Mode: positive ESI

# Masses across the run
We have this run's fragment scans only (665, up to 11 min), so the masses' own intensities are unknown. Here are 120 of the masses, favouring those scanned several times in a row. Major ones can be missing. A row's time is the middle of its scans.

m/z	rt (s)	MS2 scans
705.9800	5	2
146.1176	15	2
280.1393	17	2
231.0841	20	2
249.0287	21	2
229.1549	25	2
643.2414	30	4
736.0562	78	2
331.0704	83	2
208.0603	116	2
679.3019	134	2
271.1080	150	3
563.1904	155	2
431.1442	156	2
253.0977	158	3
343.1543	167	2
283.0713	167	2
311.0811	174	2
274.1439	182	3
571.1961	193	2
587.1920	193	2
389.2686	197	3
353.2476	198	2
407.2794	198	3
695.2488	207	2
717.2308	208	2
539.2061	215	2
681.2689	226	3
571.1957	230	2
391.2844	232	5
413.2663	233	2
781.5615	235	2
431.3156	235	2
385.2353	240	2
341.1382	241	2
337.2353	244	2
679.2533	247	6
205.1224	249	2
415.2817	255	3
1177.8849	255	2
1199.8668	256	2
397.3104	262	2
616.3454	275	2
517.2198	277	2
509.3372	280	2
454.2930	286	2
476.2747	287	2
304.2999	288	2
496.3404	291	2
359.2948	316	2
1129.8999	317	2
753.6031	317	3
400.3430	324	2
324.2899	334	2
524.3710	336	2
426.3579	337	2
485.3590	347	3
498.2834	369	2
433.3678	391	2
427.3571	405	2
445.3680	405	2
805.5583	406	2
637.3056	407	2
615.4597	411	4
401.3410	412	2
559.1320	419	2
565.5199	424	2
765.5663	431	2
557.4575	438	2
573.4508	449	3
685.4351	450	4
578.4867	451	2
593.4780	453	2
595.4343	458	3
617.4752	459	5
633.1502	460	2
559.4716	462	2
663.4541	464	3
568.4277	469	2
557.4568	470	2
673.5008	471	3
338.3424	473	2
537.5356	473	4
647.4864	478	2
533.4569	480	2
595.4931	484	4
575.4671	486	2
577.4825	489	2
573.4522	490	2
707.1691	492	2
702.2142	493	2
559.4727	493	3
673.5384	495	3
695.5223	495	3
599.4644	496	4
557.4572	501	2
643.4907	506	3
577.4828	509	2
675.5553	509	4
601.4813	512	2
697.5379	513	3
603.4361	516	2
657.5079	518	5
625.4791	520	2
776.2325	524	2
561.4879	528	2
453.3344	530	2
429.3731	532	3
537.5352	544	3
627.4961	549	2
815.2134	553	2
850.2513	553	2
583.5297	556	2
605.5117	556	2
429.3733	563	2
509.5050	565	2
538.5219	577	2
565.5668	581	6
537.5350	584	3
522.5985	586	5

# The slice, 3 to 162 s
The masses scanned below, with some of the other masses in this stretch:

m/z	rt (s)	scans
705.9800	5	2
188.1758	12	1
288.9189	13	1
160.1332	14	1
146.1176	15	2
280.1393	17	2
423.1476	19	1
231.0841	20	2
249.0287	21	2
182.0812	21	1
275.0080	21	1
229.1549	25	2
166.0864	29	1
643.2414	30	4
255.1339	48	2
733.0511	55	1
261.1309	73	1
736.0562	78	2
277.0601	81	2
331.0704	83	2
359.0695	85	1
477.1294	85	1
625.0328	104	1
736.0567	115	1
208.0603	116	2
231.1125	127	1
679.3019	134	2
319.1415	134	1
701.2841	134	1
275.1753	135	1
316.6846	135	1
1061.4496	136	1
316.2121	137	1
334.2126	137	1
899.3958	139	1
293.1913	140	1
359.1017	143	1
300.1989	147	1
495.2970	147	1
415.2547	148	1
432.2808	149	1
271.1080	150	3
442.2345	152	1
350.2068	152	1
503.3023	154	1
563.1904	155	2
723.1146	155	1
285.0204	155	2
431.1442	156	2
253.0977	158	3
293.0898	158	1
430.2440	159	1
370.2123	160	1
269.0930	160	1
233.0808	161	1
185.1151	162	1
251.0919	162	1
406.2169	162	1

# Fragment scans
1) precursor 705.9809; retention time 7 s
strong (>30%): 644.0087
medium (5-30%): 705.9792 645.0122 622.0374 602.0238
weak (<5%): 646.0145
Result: No confident formula. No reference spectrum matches.

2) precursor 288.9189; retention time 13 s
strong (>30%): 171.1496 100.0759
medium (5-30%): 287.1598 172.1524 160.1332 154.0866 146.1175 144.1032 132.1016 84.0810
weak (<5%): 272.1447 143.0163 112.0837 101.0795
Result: By mass alone: 84.0810 C5H10N+. No confident formula. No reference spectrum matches.

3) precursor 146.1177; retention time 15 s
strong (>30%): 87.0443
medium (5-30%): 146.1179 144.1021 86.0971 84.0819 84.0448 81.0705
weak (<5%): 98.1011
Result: [M]+ of C7H16NO2; best candidate, uncertain: Acetylcholine, CC(=O)OCC[N+](C)(C)C. (p = 0.56).
Annotated peaks: 146.1179 C7H16NO2+ (precursor) | 87.0443 C4H7O2+ | 86.0971 C5H12N+ | 84.0448 C4H6NO+ | 81.0705 C6H9+
Possible structures for C7H16NO2 [M]+ (probability): 56% Acetylcholine, CC(=O)OCC[N+](C)(C)C | 9% Deoxycarnitine, C[N+](C)(C)CCCC(=O)O | 35% not listed

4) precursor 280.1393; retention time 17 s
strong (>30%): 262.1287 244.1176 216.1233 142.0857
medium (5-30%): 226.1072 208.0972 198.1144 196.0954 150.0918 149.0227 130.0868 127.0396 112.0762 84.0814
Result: Ion C11H22NO7+, likely [M+H]+ of C11H21NO7; structure open. (p = 0.98).
Annotated peaks: 262.1287 C11H20NO6+ | 244.1176 C11H18NO5+ | 226.1072 C11H16NO4+ | 216.1233 C10H18NO4+ | 208.0972 C11H14NO3+ | 150.0918 C9H12NO+ | 149.0227 C8H5O3+ | 142.0857 C7H12NO2+ | 130.0868 C6H12NO2+ | 127.0396 C6H7O3+ | 112.0762 C6H10NO+ | 84.0814 C5H10N+

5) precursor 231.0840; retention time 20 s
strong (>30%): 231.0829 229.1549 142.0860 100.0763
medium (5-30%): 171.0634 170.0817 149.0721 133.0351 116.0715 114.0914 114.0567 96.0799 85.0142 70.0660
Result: By mass alone: 100.0763 C5H10NO+. No confident formula. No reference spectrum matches.

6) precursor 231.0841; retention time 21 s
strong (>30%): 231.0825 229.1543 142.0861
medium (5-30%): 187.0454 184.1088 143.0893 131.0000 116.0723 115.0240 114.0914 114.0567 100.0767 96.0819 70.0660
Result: No confident formula. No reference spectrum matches.

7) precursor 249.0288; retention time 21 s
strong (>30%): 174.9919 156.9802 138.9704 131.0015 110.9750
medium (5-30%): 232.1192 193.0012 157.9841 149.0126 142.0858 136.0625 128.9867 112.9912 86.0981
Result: Reads as calcium adduct ion (CaC7H13O7+). (p = 0.85)

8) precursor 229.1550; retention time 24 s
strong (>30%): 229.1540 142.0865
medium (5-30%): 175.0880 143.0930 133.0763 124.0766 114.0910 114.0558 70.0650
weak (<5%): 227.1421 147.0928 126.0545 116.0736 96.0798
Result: [M]+ of C11H21N2O3; best candidate, uncertain: Tmap, CC(C(=O)N1CCCC1C(=O)[O-])[N+](C)(C)C. (p = 0.60).
Annotated peaks: 229.1540 C11H21N2O3+ (precursor) | 142.0865 C7H12NO2+ | 133.0763 C8H9N2+ | 126.0545 C6H8NO2+ | 124.0766 C7H10NO+ | 114.0910 C6H12NO+ | 114.0558 C5H8NO2+ | 70.0650 C4H8N+
Possible structures for C11H20N2O3 [M]+ (probability): 60% Tmap, CC(C(=O)N1CCCC1C(=O)[O-])[N+](C)(C)C | 40% not listed

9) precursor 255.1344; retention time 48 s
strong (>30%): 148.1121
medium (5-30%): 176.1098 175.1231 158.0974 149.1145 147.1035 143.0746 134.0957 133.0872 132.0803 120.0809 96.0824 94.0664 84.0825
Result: Best ion formula, uncertain: C12H19N2O4+. The call may need more than this one scan. (p = 0.63).
Annotated peaks: 175.1231 C11H15N2+ | 158.0974 C11H12N+ | 148.1121 C10H14N+ | 134.0957 C9H12N+ | 132.0803 C9H10N+ | 120.0809 C8H10N+

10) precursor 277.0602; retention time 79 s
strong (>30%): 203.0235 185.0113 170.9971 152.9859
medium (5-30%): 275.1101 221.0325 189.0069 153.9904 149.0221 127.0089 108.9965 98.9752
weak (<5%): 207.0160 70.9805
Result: Likely metal adduct ion. (p = 0.82)

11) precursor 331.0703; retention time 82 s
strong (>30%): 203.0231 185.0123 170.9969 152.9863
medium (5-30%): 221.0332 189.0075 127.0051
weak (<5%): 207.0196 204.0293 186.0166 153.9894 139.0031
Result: Likely metal adduct ion. (p = 0.53)

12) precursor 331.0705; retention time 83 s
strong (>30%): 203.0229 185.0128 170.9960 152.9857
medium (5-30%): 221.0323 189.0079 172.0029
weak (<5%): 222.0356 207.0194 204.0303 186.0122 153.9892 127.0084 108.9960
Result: Likely metal adduct ion. (p = 0.53)

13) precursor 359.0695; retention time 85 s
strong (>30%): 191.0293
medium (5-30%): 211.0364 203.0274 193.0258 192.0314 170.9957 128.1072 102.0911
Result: By mass alone: 128.1072 C7H14NO+, 102.0911 C5H12NO+. No confident formula. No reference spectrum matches.

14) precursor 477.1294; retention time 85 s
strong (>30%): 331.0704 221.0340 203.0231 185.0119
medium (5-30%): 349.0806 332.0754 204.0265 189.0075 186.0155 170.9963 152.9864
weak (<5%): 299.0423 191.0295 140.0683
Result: Likely metal adduct ion. (p = 0.73)

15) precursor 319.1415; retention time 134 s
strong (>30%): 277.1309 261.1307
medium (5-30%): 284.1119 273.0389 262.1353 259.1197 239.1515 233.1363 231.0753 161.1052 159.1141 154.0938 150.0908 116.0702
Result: Precursor loses C2H2O to 277.1309, C2H4O2 to 259.1197. By mass alone: 116.0702 C5H10NO2+. No confident formula. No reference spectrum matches.

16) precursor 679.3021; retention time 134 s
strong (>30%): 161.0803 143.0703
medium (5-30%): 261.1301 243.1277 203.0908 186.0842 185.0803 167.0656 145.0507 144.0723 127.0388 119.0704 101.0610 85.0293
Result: Best ion formula, uncertain: C27H51O19+. (p = 0.85).
Annotated peaks: 203.0908 C9H15O5+ | 185.0803 C9H13O4+ | 161.0803 C7H13O4+ | 143.0703 C7H11O3+ | 127.0388 C6H7O3+ | 119.0704 C5H11O3+ | 85.0293 C4H5O2+

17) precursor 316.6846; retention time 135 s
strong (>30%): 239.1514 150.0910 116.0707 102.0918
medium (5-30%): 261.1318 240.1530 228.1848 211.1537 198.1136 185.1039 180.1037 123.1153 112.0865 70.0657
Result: By mass alone: 116.0707 C5H10NO2+, 112.0865 C5H10N3+, 102.0918 C5H12NO+, 70.0657 C4H8N+. Often a marker: 70.0657 (proline immonium); isomers are possible. No confident formula. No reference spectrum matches.

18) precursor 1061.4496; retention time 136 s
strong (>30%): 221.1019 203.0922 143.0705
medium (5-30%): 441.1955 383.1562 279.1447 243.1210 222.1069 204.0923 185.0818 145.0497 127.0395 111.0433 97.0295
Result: By mass alone: 145.0497 C6H9O4+, 143.0705 C7H11O3+, 127.0395 C6H7O3+. No confident formula. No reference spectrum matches.

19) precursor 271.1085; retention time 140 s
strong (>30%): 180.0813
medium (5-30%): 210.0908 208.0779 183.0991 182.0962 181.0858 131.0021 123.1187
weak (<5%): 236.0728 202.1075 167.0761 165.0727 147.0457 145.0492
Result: Ion C15H15N2O3+, likely [M+H]+ of C15H14N2O3; structure open. This scan alone may not settle the call. (p = 0.83).
Annotated peaks: 210.0908 C14H12NO+ | 182.0962 C13H12N+ | 180.0813 C13H10N+

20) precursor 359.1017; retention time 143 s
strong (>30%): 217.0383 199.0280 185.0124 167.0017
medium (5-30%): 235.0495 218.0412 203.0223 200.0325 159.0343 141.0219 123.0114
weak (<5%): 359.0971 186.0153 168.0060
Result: Tentative formulas, best first: C13H19N4O6S+, score 0.15. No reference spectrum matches.

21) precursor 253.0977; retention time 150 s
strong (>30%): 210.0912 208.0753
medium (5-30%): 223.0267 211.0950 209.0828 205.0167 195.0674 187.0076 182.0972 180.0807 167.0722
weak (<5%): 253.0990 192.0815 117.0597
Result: [M+H]+ of C15H12N2O2; a weak lead is 2-Hydroxycarbamazepine, NC(=O)N1c2ccccc2C=Cc2cc(O)ccc21 or something close to it. (p = 0.69).
Annotated peaks: 253.0990 C15H13N2O2+ (precursor) | 210.0912 C14H12NO+ | 209.0828 C14H11NO+• | 208.0753 C14H10NO+ | 182.0972 C13H12N+ | 180.0807 C13H10N+
Possible structures for C15H12N2O2 [M+H]+ (probability): 28% 2-Hydroxycarbamazepine, NC(=O)N1c2ccccc2C=Cc2cc(O)ccc21 | 23% 3-Hydroxycarbamazepine, NC(=O)N1c2ccccc2C=Cc2ccc(O)cc21 | 9% NC(=O)N1C2=CC3OC3C=C2C=Cc2ccccc21 | 8% 10-oxo-11H-benzo[d][1]benzazepine-5-carboxamide, NC(=O)N1C=CC2=C(CC(=O)C=C2)c2ccccc21 | 32% not listed

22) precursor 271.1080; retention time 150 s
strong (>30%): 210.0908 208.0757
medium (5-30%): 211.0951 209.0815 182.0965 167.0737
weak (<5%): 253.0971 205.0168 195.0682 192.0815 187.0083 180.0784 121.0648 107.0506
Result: Ion C15H15N2O3+, likely [M+H]+ of C15H14N2O3; structure open. (p = 0.98). Likely class: Benzazepines.
Annotated peaks: 210.0908 C14H12NO+ | 208.0757 C14H10NO+ | 182.0965 C13H12N+ | 121.0648 C8H9O+
Possible structures for C15H14N2O3 [M+H]+ (probability): 11% 10,11-Dihydro-10,11-dihydroxycarbamazepine, NC(=O)N1c2ccccc2C(O)C(O)c2ccccc21 | 89% not listed

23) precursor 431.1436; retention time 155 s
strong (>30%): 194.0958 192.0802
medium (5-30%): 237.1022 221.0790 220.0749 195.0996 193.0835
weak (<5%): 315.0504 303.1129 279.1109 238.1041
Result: Best ion formula, uncertain: C21H23N2O8+. (p = 0.60).
Annotated peaks: 315.0504 C16H11O7+ | 237.1022 C15H13N2O+ | 220.0749 C15H10NO+ | 194.0958 C14H12N+ | 192.0802 C14H10N+
Possible structures for C21H22N2O8 [M+H]+ (probability): 48% NC(=O)N1c2ccccc2CC(OC2OC(C(=O)O)C(O)C(O)C2O)c2ccccc21 | 52% not listed

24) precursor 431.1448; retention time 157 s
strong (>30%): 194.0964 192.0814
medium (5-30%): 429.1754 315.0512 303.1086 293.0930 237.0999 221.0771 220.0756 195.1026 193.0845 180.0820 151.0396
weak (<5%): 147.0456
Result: Best ion formula, uncertain: C21H23N2O8+. (p = 0.69).
Annotated peaks: 315.0512 C16H11O7+ | 303.1086 C13H19O8+ | 293.0930 C17H13N2O3+ | 237.0999 C12H15NO4+• | 220.0756 C15H10NO+ | 194.0964 C14H12N+ | 192.0814 C14H10N+ | 151.0396 C8H7O3+
Possible structures (probability): 18% NC(=O)N1c2ccccc2CC(OC2OC(C(=O)O)C(O)C(O)C2O)c2ccccc21 as [M+H]+ | 6% O=C(O)C1OC(OC(=O)N2c3ccccc3C=Cc3ccccc32)C(O)C(O)C1O as [M+NH4]+ (in silico) | 76% not listed

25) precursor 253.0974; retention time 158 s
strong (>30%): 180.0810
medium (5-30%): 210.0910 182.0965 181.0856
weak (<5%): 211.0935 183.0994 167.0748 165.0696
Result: [M+H]+ of C15H12N2O2; best candidate, uncertain: Oxcarbazepine, NC(=O)N1c2ccccc2CC(=O)c2ccccc21. (p = 0.60). Likely class: Benzazepines.
Annotated peaks: 210.0910 C14H12NO+ | 182.0965 C13H12N+ | 180.0810 C13H10N+
Possible structures for C15H12N2O2 [M+H]+ (probability): 60% Oxcarbazepine, NC(=O)N1c2ccccc2CC(=O)c2ccccc21 | 19% Carbamazepine-10,11-epoxide, NC(=O)N1c2ccccc2C2OC2c2ccccc21 | 21% not listed

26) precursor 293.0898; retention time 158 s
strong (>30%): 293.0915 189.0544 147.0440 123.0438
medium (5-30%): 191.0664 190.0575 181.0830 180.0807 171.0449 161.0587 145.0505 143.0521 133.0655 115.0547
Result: [M+Na]+ of C15H14N2O3, probably 10,11-Dihydro-10,11-dihydroxycarbamazepine, NC(=O)N1c2ccccc2C(O)C(O)c2ccccc21. (p = 0.74). Likely class: Benzazepines. This ion alone may not settle the call.
Annotated peaks: 293.0915 C15H14N2NaO3+ (precursor) | 189.0544 C11H9O3+ | 180.0807 C13H10N+ | 171.0449 C11H7O2+ | 147.0440 C9H7O2+ | 145.0505 C7H8NNaO+• | 133.0655 C9H9O+ | 123.0438 C7H7O2+ | 115.0547 C9H7+

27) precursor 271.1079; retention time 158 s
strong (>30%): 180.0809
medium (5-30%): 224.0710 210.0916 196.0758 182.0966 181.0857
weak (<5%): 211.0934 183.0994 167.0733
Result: 10,11-Dihydro-10,11-dihydroxycarbamazepine, C15H14N2O3, [M+H]+, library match (level 2). SMILES c1ccc2c(c1)C(O)C(O)c1ccccc1N2C(N)=O. Belongs to Organoheterocyclic compounds / Benzazepines.
Annotated peaks: 210.0916 C14H12NO+ | 182.0966 C13H12N+ | 180.0809 C13H10N+

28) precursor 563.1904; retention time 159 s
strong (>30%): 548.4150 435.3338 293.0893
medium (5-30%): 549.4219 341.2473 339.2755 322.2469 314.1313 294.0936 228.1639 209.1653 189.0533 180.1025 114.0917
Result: Comes out with scan 26, and together they fit one molecule, C15H14N2O3, as [M+Na]+ there and [2M+Na]+ here. The ion is then C30H28N4NaO6+.

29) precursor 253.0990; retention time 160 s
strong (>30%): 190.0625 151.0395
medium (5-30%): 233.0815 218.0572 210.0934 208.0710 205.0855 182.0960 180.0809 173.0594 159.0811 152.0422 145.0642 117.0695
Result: By mass alone: 117.0695 C9H9+. Tentative formulas, best first: C13H18O3P+, score 0.25. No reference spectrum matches.

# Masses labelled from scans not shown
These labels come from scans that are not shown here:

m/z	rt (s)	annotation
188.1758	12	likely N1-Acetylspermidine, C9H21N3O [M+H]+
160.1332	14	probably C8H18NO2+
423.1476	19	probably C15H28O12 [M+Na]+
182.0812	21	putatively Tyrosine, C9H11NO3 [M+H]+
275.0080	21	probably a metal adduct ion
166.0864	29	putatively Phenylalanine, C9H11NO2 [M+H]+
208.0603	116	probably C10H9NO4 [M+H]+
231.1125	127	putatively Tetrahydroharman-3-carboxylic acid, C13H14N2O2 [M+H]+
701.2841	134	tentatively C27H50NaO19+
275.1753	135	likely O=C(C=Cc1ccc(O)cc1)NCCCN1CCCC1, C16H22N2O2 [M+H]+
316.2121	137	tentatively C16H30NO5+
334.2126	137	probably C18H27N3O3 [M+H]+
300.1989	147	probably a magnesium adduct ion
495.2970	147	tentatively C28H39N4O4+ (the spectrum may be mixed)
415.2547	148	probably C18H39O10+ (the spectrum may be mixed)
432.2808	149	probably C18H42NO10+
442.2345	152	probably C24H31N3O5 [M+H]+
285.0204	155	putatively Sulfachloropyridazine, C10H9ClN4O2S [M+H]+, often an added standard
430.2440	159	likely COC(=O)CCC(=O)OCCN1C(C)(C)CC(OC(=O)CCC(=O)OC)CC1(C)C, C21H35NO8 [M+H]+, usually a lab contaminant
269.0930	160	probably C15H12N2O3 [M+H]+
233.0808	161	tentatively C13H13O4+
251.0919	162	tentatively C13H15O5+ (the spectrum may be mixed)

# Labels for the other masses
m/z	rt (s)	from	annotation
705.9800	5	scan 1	unknown
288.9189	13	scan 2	unknown
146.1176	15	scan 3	tentatively Acetylcholine, C7H16NO2 [M]+
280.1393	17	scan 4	probably C11H21NO7 [M+H]+
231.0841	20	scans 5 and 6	unknown
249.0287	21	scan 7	probably a calcium adduct ion
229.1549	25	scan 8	tentatively Tmap, C11H21N2O3 [M]+
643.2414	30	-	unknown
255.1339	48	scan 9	tentatively C12H19N2O4+
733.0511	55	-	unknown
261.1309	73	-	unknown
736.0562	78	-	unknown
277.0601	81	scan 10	probably a metal adduct ion
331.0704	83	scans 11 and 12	probably a metal adduct ion
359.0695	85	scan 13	unknown
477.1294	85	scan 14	probably a metal adduct ion
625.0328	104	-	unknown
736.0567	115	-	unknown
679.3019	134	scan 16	tentatively C27H51O19+
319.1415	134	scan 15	unknown
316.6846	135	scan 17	unknown
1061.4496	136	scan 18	unknown
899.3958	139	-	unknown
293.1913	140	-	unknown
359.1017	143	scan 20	unknown
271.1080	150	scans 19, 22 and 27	putatively 10,11-Dihydro-10,11-dihydroxycarbamazepine, C15H14N2O3 [M+H]+
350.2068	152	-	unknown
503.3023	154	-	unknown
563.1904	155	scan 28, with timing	probably [2M+Na]+ of the molecule that gives 271.1080 (putatively 10,11-Dihydro-10,11-dihydroxycarbamazepine)
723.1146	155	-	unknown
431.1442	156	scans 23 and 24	tentatively C21H23N2O8+
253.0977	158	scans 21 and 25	tentatively 2-Hydroxycarbamazepine or an isomer, C15H12N2O2 [M+H]+
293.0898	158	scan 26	likely 10,11-Dihydro-10,11-dihydroxycarbamazepine, C15H14N2O3 [M+Na]+
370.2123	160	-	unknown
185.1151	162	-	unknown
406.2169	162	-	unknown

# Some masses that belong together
- At 150 s, 2 masses probably come from one molecule, putatively 10,11-Dihydro-10,11-dihydroxycarbamazepine (C15H14N2O3): 271.1080 [M+H]+ and 563.1904 [2M+Na]+.